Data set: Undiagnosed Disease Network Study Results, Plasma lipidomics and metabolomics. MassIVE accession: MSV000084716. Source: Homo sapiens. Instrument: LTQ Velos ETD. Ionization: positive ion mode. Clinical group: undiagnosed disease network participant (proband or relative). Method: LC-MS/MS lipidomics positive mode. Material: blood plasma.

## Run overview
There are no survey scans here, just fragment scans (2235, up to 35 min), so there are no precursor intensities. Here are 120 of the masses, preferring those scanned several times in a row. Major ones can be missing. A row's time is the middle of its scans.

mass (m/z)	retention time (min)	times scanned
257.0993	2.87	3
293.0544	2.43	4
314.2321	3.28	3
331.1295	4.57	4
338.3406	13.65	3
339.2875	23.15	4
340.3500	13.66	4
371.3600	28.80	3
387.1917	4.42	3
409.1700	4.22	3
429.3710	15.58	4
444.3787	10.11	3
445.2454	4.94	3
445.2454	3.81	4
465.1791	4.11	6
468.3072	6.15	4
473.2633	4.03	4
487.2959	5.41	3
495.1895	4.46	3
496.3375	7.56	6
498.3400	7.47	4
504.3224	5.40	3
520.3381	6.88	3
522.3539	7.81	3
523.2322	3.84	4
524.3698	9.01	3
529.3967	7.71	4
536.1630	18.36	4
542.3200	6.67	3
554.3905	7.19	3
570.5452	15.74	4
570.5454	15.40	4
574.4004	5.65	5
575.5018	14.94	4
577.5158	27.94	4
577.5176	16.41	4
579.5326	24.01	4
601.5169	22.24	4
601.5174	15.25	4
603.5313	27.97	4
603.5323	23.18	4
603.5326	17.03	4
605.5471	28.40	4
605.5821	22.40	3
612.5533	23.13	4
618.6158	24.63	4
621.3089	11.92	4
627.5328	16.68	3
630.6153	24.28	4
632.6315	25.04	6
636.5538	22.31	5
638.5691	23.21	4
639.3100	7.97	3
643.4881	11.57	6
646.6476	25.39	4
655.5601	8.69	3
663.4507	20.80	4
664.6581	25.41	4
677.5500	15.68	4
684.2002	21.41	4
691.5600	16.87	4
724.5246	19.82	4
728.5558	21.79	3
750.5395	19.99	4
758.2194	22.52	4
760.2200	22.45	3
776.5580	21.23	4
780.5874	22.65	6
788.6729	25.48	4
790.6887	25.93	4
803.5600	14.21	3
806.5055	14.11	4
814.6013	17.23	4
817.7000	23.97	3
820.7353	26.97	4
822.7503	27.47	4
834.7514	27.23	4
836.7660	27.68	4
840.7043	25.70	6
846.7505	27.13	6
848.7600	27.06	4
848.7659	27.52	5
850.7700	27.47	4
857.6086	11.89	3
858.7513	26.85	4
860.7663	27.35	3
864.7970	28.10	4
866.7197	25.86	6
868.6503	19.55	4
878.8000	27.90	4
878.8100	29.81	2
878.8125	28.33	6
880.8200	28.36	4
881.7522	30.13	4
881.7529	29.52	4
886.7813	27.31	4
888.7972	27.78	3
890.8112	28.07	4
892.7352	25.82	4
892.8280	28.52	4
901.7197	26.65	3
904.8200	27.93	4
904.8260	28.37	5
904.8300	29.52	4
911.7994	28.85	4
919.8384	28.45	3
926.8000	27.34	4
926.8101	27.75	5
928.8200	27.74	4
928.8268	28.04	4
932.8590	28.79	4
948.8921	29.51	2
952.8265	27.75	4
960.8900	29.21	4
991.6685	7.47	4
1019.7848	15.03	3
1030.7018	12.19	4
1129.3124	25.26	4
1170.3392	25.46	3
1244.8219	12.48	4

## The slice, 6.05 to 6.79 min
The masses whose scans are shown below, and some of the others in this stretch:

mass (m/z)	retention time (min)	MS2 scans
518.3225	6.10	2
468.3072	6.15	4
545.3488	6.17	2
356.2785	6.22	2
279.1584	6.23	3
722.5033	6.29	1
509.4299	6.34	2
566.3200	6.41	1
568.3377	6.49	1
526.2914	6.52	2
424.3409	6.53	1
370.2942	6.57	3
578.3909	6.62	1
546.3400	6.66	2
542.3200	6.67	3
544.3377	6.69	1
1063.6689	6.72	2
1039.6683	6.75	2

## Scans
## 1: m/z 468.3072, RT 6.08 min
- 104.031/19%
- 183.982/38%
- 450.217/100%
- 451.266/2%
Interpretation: Best ion formula, uncertain: C22H47NO7P+. Much of the strong signal is not assigned to this ion.

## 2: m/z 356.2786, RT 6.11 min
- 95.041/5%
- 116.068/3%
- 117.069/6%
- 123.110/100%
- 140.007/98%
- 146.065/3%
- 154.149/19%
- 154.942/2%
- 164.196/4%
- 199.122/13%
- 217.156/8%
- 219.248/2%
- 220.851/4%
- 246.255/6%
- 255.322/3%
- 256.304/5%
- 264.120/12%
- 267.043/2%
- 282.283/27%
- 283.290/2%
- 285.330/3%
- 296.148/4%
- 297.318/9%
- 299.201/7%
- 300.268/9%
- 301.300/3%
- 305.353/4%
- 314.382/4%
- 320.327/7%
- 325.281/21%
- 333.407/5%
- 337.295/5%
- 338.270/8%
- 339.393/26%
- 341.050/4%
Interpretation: Best ion formula, uncertain: C20H38NO4+. A better scan would help confirm this. Much of the strong signal is not assigned to this ion.

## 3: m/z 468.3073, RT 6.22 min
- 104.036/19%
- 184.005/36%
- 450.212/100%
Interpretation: Best ion formula, uncertain: C22H47NO7P+. A better scan would help confirm this. Much of the strong signal is not assigned to this ion.

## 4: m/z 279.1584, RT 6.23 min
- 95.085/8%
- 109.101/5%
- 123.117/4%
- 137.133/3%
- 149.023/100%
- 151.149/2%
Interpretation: Tentatively Dibutyl phthalate, CCCCOC(=O)c1ccccc1C(=O)OCCCC or a related isomer (C16H22O4, [M+H]+). Estimated probability 0.52. Class: Benzene and substituted derivatives.
Peak assignments: 95.085 C7H11+ (C9H12O4 lost) | 109.101 C8H13+ (C8H10O4 lost) | 149.023 C8H5O3+ (C8H18O lost)

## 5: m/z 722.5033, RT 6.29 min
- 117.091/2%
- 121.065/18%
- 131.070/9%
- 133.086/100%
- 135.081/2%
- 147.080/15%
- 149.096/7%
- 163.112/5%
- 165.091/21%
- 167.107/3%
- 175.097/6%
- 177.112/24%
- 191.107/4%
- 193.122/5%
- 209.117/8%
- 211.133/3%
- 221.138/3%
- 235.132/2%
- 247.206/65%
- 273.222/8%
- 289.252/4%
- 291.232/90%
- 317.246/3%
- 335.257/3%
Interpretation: Tentatively CCCCCCCCCc1ccc(OCCOCCOCCOCCOCCOCCOCCOCCOCCOCCOCCO)cc1 or a related isomer (C37H68O12, [M+NH4]+). Estimated probability 0.53. Class: Phenol ethers.
Possible structures for C37H68O12 [M+NH4]+ (probability): CCCCCCCCCc1ccc(OCCOCCOCCOCCOCCOCCOCCOCCOCCOCCOCCO)cc1 (39%) | CCCCCCC(C)(C)c1ccc(OCCOCCOCCOCCOCCOCCOCCOCCOCCOCCOCCO)cc1 (5%) | CCC(C)CCC(CC)c1ccc(OCCOCCOCCOCCOCCOCCOCCOCCOCCOCCOCCO)cc1 (5%) | CCCCCC(C)(CC)c1ccc(OCCOCCOCCOCCOCCOCCOCCOCCOCCOCCOCCO)cc1 (4%) | something else (47%)
Peak assignments: 121.065 C8H9O+ | 131.070 C6H11O3+ | 133.086 C6H13O3+ | 147.080 C10H11O+ | 149.096 C10H13O+ | 163.112 C11H15O+ | 165.091 C10H13O2+ | 175.097 C8H15O4+ | 177.112 C8H17O4+ | 191.107 C12H15O2+ | 193.122 C12H17O2+ | 209.117 C12H17O3+ | 247.206 C17H27O+ | 273.222 C19H29O+ | 291.232 C19H31O2+

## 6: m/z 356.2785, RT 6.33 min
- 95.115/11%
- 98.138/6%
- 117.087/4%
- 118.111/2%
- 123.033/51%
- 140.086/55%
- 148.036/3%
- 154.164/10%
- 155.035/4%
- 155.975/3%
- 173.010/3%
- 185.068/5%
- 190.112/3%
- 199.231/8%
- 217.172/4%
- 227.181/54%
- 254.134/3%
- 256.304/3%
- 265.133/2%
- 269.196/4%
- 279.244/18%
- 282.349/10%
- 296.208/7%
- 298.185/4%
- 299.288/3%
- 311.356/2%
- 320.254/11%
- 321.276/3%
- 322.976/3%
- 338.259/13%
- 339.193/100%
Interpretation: Best ion formula, uncertain: C20H38NO4+. A better scan would help confirm this. Much of the strong signal is not assigned to this ion.

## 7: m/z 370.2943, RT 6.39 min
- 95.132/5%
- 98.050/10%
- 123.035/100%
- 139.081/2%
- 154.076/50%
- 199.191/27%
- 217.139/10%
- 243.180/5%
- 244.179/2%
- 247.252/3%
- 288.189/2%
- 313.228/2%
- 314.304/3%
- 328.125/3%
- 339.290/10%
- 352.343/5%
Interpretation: Best ion formula, uncertain: C21H40NO4+. A better scan would help confirm this. Much of the strong signal is not assigned to this ion.

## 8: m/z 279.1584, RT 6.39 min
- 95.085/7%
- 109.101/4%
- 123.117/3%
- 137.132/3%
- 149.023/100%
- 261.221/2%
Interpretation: Tentatively Dibutyl phthalate, CCCCOC(=O)c1ccccc1C(=O)OCCCC or a related isomer (C16H22O4, [M+H]+). Estimated probability 0.51. Class: Benzene and substituted derivatives.
Peak assignments: 95.085 C7H11+ (C9H12O4 lost) | 149.023 C8H5O3+ (C8H18O lost)

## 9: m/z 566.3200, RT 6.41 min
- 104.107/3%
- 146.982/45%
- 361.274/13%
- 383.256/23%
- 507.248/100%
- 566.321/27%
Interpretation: Likely the lipid LPC 20:4 (C28H50NO7P, [M+Na]+). Estimated probability 0.85.
Peak assignments: 146.982 C2H5NaO4P+ | 361.274 C23H37O3+ | 507.248 C25H41NaO7P+ (C3H9N lost) | 566.321 precursor

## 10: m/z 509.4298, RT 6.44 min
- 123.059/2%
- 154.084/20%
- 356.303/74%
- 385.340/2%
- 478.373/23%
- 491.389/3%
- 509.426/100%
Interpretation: Ranked ion formulas (unconfirmed): C30H57N2O4+ 0.33. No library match.

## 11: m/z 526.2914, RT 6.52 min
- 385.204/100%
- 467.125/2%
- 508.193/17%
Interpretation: The ion is C27H45NO7P+. A better scan would help confirm this.

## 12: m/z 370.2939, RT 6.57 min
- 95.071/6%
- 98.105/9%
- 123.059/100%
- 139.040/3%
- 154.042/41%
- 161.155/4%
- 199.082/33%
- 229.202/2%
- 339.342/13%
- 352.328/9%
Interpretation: Best ion formula, uncertain: C21H40NO4+. A better scan would help confirm this.

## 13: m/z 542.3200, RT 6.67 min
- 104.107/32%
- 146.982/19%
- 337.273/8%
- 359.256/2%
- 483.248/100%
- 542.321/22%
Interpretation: Likely formula C26H50NO7P ([M+Na]+, ion C26H50NNaO7P+). Estimated probability 0.99. Class: Glycerophospholipids.
Peak assignments: 104.107 C5H14NO+ | 146.982 C2H5NaO4P+ | 337.273 C21H37O3+ | 483.248 C23H41NaO7P+ (C3H9N lost) | 542.321 precursor

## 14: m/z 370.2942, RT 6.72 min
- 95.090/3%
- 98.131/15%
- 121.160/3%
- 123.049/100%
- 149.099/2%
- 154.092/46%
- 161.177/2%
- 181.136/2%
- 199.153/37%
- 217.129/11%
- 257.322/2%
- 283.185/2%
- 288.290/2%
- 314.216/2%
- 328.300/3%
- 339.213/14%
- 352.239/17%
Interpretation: Best ion formula, uncertain: C21H40NO4+. Much of the strong signal is not assigned to this ion.

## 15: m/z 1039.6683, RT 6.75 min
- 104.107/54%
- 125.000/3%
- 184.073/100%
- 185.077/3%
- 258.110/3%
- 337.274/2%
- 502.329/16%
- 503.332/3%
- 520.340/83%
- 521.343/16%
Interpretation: Comes out with scan 13, and the two masses fit one molecule, C26H50NO7P, as [M+Na]+ there and [2M+H]+ here. That would make the ion C52H101N2O14P2+.
Peak assignments: 104.107 C5H14NO+ | 184.073 C5H15NO4P+

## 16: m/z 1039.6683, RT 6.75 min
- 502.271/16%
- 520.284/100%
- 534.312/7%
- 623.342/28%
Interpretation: Appears at about the same time as scan 13, and the two masses fit one molecule, C26H50NO7P, as [M+Na]+ there and [2M+H]+ here. That would make the ion C52H101N2O14P2+.

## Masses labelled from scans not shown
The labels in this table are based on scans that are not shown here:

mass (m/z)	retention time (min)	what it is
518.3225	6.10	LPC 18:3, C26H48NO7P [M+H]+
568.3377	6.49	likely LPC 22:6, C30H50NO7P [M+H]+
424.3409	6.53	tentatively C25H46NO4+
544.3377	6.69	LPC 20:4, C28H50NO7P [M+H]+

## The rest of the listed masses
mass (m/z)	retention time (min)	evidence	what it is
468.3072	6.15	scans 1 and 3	tentatively C22H47NO7P+ (the spectrum may be mixed)
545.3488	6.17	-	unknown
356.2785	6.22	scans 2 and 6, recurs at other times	tentatively C20H38NO4+ (the spectrum may be mixed) (perhaps background, or a peak's tail)
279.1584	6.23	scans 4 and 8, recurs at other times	tentatively Dibutyl phthalate or an isomer, C16H22O4 [M+H]+, usually a lab contaminant (perhaps background, or a peak's tail)
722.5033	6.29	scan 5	tentatively CCCCCCCCCc1ccc(OCCOCCOCCOCCOCCOCCOCCOCCOCCOCCOCCO)cc1 or an isomer, C37H68O12 [M+NH4]+, usually a lab contaminant
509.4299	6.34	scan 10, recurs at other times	unknown (perhaps background, or a peak's tail)
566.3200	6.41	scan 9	likely LPC 20:4, C28H50NO7P [M+Na]+
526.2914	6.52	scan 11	probably C27H45NO7P+
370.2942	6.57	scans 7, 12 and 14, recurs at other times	tentatively C21H40NO4+ (the spectrum may be mixed) (perhaps background, or a peak's tail)
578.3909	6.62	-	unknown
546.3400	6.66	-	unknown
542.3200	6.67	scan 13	probably C26H50NO7P [M+Na]+
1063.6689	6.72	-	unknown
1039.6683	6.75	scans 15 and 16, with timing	probably [2M+H]+ of the molecule that gives 542.3200 (C26H50NO7P)

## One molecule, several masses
- At 6.67 min, 2 masses probably come from one molecule, C26H50NO7P: 542.3200 [M+Na]+ and 1039.6683 [2M+H]+.